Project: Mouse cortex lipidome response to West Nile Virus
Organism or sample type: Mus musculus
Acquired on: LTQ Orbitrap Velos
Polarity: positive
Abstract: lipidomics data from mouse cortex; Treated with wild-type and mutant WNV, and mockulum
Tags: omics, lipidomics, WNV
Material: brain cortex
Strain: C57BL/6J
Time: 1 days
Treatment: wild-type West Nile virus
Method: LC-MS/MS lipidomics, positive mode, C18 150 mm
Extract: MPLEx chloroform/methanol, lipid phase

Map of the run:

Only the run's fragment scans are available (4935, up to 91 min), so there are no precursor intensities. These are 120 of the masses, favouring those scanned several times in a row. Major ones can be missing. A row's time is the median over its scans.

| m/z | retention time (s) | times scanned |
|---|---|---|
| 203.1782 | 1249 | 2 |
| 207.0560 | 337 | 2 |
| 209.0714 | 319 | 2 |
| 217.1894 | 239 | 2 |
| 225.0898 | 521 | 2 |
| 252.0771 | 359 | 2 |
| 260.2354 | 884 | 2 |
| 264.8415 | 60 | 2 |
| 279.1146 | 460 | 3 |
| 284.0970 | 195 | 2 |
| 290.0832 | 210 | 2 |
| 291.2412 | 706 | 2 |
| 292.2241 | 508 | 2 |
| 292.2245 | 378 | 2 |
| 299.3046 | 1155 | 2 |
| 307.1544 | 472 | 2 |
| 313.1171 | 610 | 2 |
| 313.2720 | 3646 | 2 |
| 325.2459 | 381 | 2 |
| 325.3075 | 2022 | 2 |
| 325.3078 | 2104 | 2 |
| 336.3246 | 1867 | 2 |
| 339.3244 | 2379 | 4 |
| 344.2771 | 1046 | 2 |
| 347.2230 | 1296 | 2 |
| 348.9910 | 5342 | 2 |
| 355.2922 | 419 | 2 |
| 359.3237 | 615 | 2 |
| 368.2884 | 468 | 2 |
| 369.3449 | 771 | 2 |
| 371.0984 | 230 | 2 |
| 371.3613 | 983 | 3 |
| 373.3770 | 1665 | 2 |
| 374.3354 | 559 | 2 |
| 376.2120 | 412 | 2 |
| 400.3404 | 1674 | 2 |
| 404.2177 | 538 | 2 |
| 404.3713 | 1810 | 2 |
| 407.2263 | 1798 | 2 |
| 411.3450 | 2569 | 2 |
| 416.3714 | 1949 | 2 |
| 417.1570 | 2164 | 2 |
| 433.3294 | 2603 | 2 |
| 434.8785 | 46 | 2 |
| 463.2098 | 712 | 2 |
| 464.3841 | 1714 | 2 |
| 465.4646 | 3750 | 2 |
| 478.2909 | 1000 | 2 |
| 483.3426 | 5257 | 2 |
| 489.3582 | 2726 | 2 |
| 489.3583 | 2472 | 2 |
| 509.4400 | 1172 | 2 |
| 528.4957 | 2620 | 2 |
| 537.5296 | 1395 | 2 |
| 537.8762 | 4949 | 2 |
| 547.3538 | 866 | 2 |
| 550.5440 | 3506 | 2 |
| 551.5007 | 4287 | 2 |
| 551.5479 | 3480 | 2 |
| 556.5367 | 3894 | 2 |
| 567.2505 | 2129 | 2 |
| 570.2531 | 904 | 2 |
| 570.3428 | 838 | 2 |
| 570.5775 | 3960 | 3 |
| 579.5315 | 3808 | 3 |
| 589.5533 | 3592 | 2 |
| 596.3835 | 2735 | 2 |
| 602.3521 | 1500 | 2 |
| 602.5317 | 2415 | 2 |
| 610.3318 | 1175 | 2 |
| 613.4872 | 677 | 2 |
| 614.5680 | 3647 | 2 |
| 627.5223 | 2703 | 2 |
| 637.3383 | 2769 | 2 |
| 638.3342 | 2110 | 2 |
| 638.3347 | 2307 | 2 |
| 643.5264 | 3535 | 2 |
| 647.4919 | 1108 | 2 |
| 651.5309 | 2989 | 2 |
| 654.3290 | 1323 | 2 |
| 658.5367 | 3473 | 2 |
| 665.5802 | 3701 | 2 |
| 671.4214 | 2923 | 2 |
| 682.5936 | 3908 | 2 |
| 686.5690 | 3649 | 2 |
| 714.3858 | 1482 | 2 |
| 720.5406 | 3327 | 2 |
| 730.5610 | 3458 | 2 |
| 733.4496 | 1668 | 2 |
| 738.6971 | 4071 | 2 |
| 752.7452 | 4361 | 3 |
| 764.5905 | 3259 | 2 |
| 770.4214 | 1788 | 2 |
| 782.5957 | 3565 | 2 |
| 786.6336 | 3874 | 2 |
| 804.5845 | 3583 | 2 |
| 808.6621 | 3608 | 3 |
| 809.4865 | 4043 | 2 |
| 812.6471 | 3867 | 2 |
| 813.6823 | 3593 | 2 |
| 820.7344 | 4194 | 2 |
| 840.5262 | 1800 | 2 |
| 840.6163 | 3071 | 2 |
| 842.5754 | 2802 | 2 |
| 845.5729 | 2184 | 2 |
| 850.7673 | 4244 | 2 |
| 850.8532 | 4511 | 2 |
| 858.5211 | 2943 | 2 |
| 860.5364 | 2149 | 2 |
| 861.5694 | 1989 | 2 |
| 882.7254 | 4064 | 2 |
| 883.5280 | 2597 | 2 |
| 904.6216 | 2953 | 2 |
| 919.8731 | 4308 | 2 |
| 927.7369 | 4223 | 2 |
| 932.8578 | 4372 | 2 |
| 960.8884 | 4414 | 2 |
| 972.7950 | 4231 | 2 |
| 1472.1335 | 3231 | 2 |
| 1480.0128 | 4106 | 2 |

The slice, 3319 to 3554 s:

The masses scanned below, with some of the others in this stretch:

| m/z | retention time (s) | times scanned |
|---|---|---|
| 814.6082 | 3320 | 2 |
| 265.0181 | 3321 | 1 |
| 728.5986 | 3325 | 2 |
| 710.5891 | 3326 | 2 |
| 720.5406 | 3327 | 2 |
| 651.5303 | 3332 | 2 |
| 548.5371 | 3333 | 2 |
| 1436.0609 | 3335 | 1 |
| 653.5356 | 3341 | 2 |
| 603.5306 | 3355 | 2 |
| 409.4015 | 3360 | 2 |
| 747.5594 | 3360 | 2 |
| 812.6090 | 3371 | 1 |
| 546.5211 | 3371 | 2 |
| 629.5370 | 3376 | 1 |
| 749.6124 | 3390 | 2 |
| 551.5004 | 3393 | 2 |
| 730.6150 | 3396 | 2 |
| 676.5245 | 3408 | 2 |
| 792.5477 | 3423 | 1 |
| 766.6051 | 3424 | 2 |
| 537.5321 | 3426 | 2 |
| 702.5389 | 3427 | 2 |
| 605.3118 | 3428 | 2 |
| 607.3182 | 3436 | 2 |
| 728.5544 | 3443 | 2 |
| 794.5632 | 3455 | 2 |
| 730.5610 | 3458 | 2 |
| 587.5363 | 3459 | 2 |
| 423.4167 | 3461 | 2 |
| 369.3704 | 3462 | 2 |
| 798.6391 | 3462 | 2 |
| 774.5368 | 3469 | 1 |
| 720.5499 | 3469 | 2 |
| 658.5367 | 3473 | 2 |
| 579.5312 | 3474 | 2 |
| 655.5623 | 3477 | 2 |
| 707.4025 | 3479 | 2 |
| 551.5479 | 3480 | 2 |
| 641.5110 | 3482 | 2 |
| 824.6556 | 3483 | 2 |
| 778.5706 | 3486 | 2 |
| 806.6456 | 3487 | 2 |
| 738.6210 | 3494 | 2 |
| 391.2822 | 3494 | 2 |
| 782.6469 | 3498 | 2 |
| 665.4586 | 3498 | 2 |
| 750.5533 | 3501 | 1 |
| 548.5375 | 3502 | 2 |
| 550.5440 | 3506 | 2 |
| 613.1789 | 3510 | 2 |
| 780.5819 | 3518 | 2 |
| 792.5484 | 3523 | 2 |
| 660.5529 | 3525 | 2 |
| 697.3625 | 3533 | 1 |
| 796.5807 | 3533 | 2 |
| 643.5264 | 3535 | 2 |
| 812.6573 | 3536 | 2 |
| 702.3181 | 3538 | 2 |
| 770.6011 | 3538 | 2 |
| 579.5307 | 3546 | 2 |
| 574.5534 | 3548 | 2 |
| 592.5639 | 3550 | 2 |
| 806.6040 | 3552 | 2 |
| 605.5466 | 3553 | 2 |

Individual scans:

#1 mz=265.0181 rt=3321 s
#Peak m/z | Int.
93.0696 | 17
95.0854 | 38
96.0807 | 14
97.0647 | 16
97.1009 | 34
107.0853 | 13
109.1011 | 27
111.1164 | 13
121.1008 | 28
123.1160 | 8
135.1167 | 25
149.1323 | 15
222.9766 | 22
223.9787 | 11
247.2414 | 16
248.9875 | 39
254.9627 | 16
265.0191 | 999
No annotation.

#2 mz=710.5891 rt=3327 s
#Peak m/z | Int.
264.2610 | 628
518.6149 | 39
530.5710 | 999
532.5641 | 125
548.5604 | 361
Best ion formula, uncertain: C42H80NO7+. A better scan would help confirm this.

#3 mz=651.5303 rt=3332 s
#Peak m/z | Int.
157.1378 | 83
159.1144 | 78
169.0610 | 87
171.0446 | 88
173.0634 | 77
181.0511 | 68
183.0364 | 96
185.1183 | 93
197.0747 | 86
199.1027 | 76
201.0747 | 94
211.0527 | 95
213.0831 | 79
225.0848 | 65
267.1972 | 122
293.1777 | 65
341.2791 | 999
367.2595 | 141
The ion is C43H71O4+. A better scan would help confirm this. Some main peaks are unassigned, so the spectrum may be mixed.

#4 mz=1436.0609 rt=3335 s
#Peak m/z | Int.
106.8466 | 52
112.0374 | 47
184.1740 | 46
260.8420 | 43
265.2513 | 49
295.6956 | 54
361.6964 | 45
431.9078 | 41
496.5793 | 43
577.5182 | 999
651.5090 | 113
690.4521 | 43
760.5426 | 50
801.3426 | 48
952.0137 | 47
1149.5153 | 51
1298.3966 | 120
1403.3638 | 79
Best ion formula, uncertain: C78H153N2O16P2+. Another ion of the same compound would help confirm this. Some main peaks are unassigned, so the spectrum may be mixed.

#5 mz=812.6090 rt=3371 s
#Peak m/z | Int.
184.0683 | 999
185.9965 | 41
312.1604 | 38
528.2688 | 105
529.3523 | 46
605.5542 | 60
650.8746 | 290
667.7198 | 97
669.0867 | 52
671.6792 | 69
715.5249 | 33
Best ion formula, uncertain: C46H87NO8P+. Some main peaks are unassigned, so the spectrum may be mixed.

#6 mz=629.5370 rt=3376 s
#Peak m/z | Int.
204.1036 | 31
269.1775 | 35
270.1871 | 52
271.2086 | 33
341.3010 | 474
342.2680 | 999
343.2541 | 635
Best ion formula, uncertain: C41H71O4+. The selected precursor is its M+2 isotope peak.

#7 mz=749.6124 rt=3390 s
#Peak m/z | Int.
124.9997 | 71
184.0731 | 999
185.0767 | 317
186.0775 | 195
Formula candidates: C41H86N2O7P+, score 0.46.

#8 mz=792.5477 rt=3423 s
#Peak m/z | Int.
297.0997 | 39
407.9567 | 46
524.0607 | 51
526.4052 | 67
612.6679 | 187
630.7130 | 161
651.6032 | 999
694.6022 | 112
Best ion formula, uncertain: C45H79NO8P+. A better scan would help confirm this. Some main peaks are unassigned, so the spectrum may be mixed.

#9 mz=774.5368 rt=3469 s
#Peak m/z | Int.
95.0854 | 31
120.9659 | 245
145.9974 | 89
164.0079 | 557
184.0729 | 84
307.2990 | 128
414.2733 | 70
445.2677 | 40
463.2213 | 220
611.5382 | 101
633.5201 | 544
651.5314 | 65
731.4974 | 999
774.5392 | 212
Best ion formula, uncertain: C43H78NNaO7P+. A better scan would help confirm this. Confidence 0.71.
Annotated peaks:
  774.5392 = C43H78NNaO7P+ (precursor)
  731.4974 = C41H73NaO7P+ (loss of C2H5N)
  633.5201 = C41H70NaO3+
  463.2213 = C23H37NaO6P+
  414.2733 = C20H42NNaO4P+
  307.2990 = C21H39O+
  164.0079 = C2H8NNaO4P+
  145.9974 = C2H6NNaO3P+

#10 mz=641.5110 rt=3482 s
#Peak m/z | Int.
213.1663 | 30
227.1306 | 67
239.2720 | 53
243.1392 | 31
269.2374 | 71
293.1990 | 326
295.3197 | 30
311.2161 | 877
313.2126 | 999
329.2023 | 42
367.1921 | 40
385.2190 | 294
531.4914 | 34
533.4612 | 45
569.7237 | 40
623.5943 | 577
The ion is C41H69O5+. A better scan would help confirm this. Some main peaks are unassigned, so the spectrum may be mixed.

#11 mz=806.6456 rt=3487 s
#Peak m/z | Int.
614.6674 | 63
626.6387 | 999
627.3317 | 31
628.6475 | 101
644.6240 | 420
The ion is C48H88NO8+. A better scan would help confirm this.

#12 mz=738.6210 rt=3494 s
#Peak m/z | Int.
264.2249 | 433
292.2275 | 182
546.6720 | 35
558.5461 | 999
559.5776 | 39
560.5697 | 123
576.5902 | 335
Ion C44H84NO7+, likely [M+H-H2O]+ of C44H85NO8; structure open. A better scan would help confirm this. Confidence 0.91.
Annotated peaks:
  558.5461 = C34H72NO4+
  292.2275 = C18H30NO2+

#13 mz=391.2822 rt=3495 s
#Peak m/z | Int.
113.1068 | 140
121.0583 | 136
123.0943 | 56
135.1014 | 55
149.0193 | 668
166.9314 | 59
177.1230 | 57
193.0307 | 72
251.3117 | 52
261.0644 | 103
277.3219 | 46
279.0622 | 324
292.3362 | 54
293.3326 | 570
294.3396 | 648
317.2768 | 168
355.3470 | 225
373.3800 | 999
Best ion formula, uncertain: C24H39O4+. Some main peaks are unassigned, so the spectrum may be mixed.

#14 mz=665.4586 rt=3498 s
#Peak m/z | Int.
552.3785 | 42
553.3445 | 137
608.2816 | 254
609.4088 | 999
Best ion formula, uncertain: C42H64O4P+. The selected precursor is its M+2 isotope peak.

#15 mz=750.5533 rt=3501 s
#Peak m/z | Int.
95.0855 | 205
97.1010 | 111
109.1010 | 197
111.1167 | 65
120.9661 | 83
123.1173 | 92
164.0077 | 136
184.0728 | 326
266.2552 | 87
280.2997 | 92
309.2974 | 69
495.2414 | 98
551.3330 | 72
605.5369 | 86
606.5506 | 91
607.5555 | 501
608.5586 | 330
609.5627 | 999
By mass alone: 123.1173 C9H15+, 111.1167 C8H15+, 109.1010 C8H13+, 97.1010 C7H13+, 95.0855 C7H11+.

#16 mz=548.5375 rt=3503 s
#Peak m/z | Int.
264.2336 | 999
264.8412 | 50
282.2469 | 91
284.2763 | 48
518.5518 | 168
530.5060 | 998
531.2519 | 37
The ion is C36H70NO2+. A better scan would help confirm this.

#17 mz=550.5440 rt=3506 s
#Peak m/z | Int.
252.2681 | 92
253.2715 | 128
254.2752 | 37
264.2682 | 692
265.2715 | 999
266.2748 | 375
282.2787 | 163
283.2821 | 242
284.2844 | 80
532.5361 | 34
The ion is C36H70NO2+. The selected precursor is its M+2 isotope peak.

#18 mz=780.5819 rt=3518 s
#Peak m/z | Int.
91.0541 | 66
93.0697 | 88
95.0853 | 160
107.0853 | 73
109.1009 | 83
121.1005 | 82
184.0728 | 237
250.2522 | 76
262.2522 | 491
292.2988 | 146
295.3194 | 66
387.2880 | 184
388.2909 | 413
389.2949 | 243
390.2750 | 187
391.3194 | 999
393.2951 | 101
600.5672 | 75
By mass alone: 121.1005 C9H13+, 109.1009 C8H13+, 107.0853 C8H11+, 95.0853 C7H11+, 93.0697 C7H9+, 91.0541 C7H7+.

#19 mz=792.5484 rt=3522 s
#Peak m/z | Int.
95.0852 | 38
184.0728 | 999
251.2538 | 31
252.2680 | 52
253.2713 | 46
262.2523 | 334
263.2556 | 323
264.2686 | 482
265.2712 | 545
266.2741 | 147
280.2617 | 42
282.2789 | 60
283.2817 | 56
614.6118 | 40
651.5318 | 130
Best ion formula, uncertain: C45H79NO8P+. Confidence 0.52.
Annotated peaks:
  282.2789 = C18H36NO+
  280.2617 = C18H34NO+
  264.2686 = C18H34N+
  262.2523 = C18H32N+
  252.2680 = C17H34N+
  184.0728 = C5H15NO4P+

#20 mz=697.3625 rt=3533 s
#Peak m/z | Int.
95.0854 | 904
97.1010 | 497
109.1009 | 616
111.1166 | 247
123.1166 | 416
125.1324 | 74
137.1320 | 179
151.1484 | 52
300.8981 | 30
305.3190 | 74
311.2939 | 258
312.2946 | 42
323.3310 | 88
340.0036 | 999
By mass alone: 151.1484 C11H19+, 137.1320 C10H17+, 125.1324 C9H17+, 123.1166 C9H15+, 111.1166 C8H15+, 109.1009 C8H13+, 97.1010 C7H13+, 95.0854 C7H11+.

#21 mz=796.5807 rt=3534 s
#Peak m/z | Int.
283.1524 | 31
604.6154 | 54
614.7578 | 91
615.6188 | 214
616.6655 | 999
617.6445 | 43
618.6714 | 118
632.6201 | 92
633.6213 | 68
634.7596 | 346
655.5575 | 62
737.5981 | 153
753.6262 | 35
Best ion formula, uncertain: C45H83NO8P+. Some main peaks are unassigned, so the spectrum may be mixed.

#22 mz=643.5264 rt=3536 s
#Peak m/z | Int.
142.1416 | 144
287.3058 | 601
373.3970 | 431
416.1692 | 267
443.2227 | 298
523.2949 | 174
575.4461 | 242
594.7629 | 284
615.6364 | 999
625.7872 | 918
The ion is C41H71O5+. A better scan would help confirm this.

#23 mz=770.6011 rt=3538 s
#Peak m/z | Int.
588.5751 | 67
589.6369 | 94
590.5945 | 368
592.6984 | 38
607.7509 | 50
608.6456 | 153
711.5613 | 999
Ion C42H86NNaO7P+, likely [M+Na]+ of C42H86NO7P; structure open. A better scan would help confirm this. Confidence 0.81.
Annotated peaks:
  711.5613 = C40H81NaO6P+ (loss of C2H5NO)

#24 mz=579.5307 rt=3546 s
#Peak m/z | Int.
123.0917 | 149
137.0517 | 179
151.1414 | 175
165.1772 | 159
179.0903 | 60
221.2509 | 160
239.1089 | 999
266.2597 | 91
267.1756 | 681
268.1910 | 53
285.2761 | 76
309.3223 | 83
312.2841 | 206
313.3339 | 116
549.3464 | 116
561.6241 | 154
The ion is C37H71O4+. A better scan would help confirm this.

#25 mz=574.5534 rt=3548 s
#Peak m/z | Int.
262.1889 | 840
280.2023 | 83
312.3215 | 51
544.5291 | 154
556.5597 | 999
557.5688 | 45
Best ion formula, uncertain: C38H72NO2+. A better scan would help confirm this. Some main peaks are unassigned, so the spectrum may be mixed.

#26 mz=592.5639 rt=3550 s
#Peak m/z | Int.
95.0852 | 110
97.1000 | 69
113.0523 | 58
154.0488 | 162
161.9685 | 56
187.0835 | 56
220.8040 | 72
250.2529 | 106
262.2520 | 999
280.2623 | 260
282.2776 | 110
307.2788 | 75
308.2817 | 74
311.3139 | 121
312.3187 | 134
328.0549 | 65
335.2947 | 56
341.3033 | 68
A weak lead: Cer 38:2;O2, C38H73NO3, [M+H]+. Confidence 0.65.
Annotated peaks:
  341.3033 = C21H41O3+
  335.2947 = C22H39O2+
  282.2776 = C18H36NO+
  280.2623 = C18H34NO+
  262.2520 = C18H32N+
  250.2529 = C17H32N+
  97.1000 = C7H13+
  95.0852 = C7H11+

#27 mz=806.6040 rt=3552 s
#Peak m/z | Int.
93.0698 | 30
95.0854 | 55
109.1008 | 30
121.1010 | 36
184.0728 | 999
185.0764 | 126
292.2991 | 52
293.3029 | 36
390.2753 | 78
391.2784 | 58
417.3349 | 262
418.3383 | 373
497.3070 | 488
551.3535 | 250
Best ion formula, uncertain: C47H85NO7P+. A better scan would help confirm this. Confidence 0.75.
Annotated peaks:
  417.3349 = C27H45O3+
  390.2753 = C20H41NO4P+
  292.2991 = C20H38N+
  184.0728 = C5H15NO4P+
  95.0854 = C7H11+

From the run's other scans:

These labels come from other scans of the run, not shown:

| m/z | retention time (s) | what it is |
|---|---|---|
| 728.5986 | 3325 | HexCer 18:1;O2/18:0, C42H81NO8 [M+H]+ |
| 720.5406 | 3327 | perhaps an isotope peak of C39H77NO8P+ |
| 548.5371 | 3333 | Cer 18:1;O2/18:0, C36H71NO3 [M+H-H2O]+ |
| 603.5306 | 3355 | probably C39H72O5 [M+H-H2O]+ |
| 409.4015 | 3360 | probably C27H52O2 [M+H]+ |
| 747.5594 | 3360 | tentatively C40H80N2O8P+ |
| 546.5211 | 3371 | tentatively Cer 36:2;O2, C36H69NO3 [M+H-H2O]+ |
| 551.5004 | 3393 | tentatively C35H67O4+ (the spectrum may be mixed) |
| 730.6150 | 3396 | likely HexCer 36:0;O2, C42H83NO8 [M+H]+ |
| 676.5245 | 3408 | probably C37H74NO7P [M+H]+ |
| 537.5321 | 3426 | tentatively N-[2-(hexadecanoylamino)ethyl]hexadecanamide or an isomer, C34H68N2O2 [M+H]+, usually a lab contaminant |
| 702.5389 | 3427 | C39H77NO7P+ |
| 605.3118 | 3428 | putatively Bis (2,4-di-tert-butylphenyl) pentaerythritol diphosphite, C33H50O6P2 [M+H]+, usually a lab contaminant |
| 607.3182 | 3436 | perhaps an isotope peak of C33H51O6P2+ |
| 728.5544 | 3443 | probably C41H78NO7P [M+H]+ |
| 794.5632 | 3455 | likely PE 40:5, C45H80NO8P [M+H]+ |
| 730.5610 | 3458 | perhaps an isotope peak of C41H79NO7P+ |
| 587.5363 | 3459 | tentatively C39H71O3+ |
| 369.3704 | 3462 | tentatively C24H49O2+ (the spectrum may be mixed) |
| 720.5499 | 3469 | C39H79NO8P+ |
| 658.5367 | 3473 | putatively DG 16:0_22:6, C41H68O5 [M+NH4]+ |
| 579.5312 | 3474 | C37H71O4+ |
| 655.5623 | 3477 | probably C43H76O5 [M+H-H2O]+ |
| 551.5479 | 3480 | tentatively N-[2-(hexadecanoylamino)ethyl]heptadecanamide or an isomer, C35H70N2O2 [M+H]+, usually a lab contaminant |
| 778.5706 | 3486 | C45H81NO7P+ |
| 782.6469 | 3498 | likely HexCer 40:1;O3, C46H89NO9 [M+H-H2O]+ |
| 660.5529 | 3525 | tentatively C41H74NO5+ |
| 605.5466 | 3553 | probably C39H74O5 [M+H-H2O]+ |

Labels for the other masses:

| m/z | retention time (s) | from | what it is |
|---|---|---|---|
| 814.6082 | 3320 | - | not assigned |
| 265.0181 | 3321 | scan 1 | not assigned |
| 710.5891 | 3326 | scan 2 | tentatively C42H80NO7+ |
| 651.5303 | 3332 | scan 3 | probably C43H71O4+ (the spectrum may be mixed) |
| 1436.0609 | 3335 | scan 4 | tentatively C78H153N2O16P2+ (the spectrum may be mixed) |
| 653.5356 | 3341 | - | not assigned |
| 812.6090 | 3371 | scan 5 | tentatively C46H87NO8P+ (the spectrum may be mixed) |
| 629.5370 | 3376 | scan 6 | perhaps an isotope peak of C41H71O4+ |
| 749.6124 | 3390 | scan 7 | not assigned |
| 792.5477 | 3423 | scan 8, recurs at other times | tentatively C45H79NO8P+ (the spectrum may be mixed) (perhaps background, or a peak's tail) |
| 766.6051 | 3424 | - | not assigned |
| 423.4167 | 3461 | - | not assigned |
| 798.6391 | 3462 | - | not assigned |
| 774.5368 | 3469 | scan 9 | tentatively C43H78NNaO7P+ |
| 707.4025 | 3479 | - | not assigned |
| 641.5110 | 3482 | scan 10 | probably C41H69O5+ (the spectrum may be mixed) |
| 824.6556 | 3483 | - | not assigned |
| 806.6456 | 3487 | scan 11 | probably C48H88NO8+ |
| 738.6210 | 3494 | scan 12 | probably C44H85NO8 [M+H-H2O]+ |
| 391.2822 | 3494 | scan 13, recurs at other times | tentatively C24H39O4+ (the spectrum may be mixed) (perhaps background, or a peak's tail) |
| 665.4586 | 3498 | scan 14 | perhaps an isotope peak of C42H64O4P+ |
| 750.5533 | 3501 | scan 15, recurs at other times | not assigned (perhaps background, or a peak's tail) |
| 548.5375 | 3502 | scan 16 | probably C36H70NO2+ |
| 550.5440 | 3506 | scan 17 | perhaps an isotope peak of C36H70NO2+ |
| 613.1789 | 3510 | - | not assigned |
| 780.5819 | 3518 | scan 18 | not assigned |
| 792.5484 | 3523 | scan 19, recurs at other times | tentatively C45H79NO8P+ (perhaps background, or a peak's tail) |
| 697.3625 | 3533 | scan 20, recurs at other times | not assigned (perhaps background, or a peak's tail) |
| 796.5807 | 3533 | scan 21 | tentatively C45H83NO8P+ (the spectrum may be mixed) |
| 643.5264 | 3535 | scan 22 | probably C41H71O5+ |
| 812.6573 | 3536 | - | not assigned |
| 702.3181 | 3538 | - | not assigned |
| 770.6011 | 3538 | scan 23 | probably C42H86NO7P [M+Na]+ |
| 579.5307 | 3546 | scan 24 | probably C37H71O4+ |
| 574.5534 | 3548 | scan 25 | tentatively C38H72NO2+ (the spectrum may be mixed) |
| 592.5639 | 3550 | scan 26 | tentatively Cer 38:2;O2, C38H73NO3 [M+H]+ |
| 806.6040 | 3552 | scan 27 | tentatively C47H85NO7P+ |